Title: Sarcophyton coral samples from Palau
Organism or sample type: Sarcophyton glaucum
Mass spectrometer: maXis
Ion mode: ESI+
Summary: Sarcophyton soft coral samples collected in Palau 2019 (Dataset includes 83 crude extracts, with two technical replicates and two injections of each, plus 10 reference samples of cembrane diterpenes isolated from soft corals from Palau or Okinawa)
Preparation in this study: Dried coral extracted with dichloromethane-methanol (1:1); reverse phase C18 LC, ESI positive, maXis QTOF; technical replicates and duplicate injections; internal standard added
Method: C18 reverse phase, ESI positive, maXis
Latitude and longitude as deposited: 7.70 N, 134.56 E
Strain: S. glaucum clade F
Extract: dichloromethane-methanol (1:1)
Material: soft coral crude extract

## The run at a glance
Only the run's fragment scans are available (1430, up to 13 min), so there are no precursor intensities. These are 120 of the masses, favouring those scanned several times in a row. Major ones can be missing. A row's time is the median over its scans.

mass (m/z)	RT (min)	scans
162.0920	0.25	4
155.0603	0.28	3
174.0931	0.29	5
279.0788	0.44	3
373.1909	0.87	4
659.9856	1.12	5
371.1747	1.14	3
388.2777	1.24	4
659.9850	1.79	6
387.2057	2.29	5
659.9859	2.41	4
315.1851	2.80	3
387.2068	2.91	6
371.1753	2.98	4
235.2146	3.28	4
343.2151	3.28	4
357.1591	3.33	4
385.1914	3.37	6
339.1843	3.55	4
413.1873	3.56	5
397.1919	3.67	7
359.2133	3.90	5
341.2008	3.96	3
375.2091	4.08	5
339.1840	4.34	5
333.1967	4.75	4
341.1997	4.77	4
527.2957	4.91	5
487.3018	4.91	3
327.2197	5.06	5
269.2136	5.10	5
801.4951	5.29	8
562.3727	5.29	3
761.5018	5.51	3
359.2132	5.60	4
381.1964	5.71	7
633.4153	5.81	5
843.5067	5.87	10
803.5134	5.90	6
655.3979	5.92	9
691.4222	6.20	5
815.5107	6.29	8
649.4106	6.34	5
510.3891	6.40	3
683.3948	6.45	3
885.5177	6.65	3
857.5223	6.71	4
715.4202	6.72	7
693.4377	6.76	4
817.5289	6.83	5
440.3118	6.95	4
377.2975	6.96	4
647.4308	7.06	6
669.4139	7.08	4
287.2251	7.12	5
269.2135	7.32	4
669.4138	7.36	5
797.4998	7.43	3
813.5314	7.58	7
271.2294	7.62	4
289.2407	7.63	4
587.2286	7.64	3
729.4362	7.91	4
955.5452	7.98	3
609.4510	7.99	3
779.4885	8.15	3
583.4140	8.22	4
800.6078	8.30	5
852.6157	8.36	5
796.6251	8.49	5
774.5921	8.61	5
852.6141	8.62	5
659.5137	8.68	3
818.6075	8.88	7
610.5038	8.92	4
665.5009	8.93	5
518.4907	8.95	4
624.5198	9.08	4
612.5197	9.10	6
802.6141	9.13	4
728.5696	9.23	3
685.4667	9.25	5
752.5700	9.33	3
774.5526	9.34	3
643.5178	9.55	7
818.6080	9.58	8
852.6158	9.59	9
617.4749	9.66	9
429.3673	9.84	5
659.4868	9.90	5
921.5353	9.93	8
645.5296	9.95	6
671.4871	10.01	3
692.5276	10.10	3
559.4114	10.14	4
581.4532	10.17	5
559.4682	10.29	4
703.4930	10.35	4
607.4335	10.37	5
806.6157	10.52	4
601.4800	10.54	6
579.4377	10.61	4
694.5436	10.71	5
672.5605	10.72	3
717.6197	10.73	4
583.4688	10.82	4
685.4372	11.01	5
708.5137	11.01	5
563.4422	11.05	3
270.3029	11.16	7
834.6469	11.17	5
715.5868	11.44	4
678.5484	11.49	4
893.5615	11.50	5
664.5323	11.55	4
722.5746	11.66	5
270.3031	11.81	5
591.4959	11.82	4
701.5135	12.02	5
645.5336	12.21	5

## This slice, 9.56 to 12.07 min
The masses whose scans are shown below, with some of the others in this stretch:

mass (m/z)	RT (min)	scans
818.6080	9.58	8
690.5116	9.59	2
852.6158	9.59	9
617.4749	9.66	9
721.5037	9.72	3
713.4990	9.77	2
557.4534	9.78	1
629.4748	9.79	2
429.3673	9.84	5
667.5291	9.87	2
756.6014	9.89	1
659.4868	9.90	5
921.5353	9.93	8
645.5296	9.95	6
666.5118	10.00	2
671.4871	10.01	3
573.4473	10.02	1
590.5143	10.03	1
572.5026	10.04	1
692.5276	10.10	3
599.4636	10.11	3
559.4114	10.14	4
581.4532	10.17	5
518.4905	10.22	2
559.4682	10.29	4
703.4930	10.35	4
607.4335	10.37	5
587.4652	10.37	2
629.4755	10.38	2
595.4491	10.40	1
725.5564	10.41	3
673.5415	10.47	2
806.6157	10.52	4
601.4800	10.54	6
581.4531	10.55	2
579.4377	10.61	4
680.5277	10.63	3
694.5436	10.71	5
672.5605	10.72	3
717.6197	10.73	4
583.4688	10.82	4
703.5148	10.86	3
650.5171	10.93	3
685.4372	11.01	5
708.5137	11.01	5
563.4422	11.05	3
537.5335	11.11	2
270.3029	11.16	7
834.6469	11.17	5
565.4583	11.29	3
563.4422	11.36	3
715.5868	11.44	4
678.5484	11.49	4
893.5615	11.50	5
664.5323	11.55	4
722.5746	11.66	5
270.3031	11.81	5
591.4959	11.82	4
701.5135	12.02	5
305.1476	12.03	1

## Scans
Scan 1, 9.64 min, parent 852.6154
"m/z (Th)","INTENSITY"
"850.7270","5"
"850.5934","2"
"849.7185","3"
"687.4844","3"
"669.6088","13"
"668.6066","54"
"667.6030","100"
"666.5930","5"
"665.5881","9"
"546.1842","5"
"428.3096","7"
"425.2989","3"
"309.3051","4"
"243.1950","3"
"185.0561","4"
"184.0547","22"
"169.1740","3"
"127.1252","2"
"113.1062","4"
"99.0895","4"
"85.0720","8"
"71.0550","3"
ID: Ion formula probably C48H87NO9P+.
Fragment ions:
667.6030 C45H79O3+ loss of C3H8NO6P
666.5930 C41H81NO3P+ loss of C7H6O6
665.5881 C45H77O3+ loss of C3H10NO6P

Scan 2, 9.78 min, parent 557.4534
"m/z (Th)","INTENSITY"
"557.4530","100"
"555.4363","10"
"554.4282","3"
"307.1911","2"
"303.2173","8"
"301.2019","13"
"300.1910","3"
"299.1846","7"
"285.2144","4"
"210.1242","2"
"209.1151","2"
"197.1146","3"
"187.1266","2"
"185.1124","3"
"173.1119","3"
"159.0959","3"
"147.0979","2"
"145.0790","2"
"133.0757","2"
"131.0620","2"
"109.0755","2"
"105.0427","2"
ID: By mass alone: 109.0755 C6H9N2+.

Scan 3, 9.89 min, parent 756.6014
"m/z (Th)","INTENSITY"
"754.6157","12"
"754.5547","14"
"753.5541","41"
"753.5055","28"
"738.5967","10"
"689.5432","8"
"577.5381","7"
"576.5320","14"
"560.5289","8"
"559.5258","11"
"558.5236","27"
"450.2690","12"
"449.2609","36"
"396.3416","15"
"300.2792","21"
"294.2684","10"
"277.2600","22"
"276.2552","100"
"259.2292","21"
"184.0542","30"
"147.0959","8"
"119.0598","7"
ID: Ion formula probably C43H82NO9+. This scan alone may not settle the call.

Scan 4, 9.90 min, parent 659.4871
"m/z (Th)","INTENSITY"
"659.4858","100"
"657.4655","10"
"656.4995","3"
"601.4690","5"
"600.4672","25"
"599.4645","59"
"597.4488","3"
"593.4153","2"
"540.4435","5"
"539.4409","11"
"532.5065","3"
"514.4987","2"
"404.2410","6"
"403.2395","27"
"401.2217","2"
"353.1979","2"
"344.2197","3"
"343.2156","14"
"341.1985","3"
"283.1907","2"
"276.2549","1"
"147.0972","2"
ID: Ion formula probably C38H68NaO7+.

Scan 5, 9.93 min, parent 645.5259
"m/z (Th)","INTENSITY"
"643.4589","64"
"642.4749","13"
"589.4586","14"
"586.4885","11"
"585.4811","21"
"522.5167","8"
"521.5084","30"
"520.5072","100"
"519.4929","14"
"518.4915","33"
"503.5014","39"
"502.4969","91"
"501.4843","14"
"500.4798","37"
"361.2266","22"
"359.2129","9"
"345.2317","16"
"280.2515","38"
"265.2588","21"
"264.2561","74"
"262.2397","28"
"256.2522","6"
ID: No confident match or formula.

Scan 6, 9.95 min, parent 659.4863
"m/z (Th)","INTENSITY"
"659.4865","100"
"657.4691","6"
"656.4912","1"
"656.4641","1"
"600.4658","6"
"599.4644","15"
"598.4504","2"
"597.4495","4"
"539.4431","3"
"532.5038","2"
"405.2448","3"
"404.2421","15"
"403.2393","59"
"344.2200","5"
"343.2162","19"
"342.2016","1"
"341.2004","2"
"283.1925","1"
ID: Ion formula probably C38H68NaO7+.

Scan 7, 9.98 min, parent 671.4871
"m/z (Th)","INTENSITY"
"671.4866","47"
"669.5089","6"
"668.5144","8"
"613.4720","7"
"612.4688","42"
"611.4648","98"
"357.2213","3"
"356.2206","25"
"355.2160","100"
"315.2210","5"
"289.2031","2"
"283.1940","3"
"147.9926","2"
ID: Ion formula probably C39H68NaO7+.

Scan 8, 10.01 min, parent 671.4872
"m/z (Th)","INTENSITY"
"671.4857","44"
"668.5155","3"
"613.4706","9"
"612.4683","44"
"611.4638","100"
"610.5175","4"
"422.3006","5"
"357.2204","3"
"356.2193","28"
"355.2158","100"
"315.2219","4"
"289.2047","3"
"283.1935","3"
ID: [M+Na]+ of C39H68O7; a weak lead is Uvaricin, CCCCCCCCCCC(OC(C)=O)C1CCC(C2CCC(C(O)CCCCCCCCCCCCC3=CC(C)OC3=O)O2)O1 or something close to it.

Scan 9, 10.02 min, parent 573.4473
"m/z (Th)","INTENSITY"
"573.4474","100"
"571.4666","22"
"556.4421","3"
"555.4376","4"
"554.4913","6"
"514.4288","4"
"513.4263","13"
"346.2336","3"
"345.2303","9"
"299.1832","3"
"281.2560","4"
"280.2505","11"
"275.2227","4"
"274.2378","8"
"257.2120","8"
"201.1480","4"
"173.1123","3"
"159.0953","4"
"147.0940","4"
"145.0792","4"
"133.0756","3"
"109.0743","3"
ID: Neutral losses: C2H4O2 to 513.4263.

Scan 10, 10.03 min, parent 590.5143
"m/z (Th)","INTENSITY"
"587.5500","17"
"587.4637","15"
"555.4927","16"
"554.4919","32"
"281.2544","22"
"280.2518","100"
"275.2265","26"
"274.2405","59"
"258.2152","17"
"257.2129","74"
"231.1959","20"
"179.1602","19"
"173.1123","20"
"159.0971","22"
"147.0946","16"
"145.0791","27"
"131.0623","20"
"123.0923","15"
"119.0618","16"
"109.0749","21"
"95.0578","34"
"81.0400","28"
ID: Neutral losses: 2 H2O to 554.4919.

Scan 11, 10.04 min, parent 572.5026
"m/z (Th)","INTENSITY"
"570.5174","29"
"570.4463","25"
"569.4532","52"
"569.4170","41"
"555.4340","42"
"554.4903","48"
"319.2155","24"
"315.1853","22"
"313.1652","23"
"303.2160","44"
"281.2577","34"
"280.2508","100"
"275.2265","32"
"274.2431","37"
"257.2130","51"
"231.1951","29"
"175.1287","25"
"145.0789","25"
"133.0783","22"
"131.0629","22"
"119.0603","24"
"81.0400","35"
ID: Neutral losses: H2O to 554.4903. By mass alone: 119.0603 C7H7N2+.

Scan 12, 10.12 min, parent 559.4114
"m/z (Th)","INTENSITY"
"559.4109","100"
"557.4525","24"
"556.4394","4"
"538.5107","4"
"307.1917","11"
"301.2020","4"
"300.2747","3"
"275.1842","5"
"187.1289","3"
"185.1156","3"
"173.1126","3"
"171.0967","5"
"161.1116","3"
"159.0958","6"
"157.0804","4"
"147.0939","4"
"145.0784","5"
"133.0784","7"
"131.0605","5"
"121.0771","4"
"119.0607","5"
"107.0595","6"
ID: By mass alone: 131.0605 C8H7N2+, 119.0607 C7H7N2+.

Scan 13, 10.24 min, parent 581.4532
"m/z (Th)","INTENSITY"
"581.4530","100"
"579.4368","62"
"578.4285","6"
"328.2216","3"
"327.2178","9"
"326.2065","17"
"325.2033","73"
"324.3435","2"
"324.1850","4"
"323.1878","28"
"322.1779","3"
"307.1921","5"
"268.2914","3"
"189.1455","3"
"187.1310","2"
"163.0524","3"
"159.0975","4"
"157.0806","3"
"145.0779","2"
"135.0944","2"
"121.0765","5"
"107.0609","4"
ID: By mass alone: 121.0765 C7H9N2+, 107.0609 C6H7N2+.

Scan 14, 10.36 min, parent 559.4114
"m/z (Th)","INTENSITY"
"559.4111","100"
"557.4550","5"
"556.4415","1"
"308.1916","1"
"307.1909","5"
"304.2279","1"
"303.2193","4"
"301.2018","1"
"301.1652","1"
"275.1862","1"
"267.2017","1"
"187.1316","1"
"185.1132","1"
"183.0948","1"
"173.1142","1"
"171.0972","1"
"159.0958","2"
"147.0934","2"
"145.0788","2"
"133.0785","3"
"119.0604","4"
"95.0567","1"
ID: By mass alone: 119.0604 C7H7N2+.

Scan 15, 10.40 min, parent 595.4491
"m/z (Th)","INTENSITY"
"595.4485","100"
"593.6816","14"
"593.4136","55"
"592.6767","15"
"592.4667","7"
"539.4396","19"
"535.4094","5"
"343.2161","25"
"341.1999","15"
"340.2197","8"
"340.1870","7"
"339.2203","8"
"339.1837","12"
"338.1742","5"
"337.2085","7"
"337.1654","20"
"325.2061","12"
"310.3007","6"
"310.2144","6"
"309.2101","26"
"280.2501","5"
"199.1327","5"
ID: Not annotated.

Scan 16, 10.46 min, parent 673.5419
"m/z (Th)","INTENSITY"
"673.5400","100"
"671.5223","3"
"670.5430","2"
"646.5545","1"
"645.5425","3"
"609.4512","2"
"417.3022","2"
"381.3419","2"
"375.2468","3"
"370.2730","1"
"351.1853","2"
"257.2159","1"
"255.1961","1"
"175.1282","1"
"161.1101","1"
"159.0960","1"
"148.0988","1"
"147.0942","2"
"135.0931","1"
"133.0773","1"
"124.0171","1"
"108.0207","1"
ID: Ion formula probably C42H73O6+. This scan alone may not settle the call.

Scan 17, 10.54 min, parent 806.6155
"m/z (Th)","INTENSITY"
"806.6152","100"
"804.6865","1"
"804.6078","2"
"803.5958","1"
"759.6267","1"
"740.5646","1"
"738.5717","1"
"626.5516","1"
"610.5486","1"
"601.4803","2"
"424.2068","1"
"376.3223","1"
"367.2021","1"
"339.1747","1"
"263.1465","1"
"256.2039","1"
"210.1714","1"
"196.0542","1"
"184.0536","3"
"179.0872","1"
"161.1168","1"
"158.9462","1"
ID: Neutral losses: C6H12O6 to 626.5516. By mass alone: 161.1168 C8H17O3+.

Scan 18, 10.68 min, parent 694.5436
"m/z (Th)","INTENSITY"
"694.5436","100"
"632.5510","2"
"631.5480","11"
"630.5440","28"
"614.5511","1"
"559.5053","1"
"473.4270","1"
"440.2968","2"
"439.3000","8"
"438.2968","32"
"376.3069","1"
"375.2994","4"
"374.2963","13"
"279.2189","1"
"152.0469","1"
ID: Reads as inorganic or metal-containing ion. This scan alone may not settle the call.

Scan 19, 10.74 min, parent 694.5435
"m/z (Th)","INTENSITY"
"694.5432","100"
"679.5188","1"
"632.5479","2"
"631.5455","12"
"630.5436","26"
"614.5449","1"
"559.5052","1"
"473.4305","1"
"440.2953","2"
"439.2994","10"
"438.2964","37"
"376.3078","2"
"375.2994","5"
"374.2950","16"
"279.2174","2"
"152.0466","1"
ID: Reads as inorganic or metal-containing ion. This scan alone may not settle the call.

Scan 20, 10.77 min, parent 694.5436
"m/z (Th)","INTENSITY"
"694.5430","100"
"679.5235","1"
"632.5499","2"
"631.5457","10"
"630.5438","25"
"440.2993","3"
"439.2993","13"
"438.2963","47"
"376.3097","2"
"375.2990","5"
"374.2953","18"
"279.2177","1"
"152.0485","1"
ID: Reads as inorganic or metal-containing ion. This scan alone may not settle the call.

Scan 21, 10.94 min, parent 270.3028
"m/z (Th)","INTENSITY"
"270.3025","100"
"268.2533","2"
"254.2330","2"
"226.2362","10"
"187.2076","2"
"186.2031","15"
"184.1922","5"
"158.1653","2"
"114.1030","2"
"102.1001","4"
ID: No annotation.

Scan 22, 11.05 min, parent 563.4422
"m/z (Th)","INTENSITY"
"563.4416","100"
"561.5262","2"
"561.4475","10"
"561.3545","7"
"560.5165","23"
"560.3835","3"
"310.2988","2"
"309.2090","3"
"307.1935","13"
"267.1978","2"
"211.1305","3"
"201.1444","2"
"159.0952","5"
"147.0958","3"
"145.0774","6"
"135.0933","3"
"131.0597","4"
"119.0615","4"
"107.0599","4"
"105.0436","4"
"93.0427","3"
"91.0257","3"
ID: By mass alone: 107.0599 C6H7N2+.

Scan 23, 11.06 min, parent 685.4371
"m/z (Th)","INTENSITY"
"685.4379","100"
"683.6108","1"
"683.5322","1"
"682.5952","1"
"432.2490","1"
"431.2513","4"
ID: Ion formula C42H63NaO4P+; adduct and structure open. Another ion of the same compound would help confirm this.

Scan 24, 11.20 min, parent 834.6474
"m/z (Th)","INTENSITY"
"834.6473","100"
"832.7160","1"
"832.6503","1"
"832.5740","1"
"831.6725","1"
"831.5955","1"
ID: Ion formula probably C47H89NNaO9+. Another ion of the same compound would help confirm this.

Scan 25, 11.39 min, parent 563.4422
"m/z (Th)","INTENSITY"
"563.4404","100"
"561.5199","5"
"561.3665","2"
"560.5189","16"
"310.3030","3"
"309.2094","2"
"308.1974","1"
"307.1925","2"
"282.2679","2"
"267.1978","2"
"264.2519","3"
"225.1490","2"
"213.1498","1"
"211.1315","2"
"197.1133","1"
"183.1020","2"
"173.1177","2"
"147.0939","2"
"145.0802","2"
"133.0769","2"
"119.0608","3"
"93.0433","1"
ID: By mass alone: 173.1177 C9H17O3+, 119.0608 C7H7N2+.

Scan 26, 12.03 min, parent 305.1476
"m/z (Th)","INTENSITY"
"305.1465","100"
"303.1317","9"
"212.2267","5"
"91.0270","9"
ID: Ion C14H22N2NaO4+, likely [M+Na]+ of C14H22N2O4; structure open.

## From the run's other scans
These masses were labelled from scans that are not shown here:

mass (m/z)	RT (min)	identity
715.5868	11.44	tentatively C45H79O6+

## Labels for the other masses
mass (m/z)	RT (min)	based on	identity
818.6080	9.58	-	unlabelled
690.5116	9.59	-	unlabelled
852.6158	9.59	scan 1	tentatively C48H87NO9P+
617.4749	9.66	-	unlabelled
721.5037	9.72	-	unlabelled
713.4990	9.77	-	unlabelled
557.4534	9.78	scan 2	unlabelled
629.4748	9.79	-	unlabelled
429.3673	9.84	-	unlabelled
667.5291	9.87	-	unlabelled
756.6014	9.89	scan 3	tentatively C43H82NO9+
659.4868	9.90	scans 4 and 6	tentatively C38H68NaO7+
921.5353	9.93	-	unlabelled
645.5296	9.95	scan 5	unlabelled
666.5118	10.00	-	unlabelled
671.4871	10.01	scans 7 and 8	tentatively Uvaricin or an isomer, C39H68O7 [M+Na]+
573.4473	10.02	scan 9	unlabelled
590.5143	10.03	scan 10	unlabelled
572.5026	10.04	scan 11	unlabelled
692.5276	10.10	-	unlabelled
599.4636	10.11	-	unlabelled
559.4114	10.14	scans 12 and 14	unlabelled
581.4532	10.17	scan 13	unlabelled
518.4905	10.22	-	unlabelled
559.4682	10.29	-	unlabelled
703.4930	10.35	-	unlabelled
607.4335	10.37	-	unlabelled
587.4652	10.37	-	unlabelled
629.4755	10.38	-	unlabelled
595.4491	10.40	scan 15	unlabelled
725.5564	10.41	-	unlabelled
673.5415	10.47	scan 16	tentatively C42H73O6+
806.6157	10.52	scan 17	unlabelled
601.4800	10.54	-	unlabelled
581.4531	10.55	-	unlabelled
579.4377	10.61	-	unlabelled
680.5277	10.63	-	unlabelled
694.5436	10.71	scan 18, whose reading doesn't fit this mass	unlabelled
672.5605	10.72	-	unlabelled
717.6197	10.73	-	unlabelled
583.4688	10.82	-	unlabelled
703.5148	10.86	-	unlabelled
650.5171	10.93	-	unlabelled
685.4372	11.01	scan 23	probably C42H63NaO4P+
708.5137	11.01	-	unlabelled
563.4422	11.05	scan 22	unlabelled
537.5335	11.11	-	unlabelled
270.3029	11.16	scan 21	unlabelled
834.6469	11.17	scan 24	tentatively C47H89NNaO9+
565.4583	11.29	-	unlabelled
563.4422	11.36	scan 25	unlabelled
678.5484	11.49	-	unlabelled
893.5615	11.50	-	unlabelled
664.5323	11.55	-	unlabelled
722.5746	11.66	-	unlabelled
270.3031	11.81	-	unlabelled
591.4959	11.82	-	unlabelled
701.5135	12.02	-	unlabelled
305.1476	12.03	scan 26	probably C14H22N2O4 [M+Na]+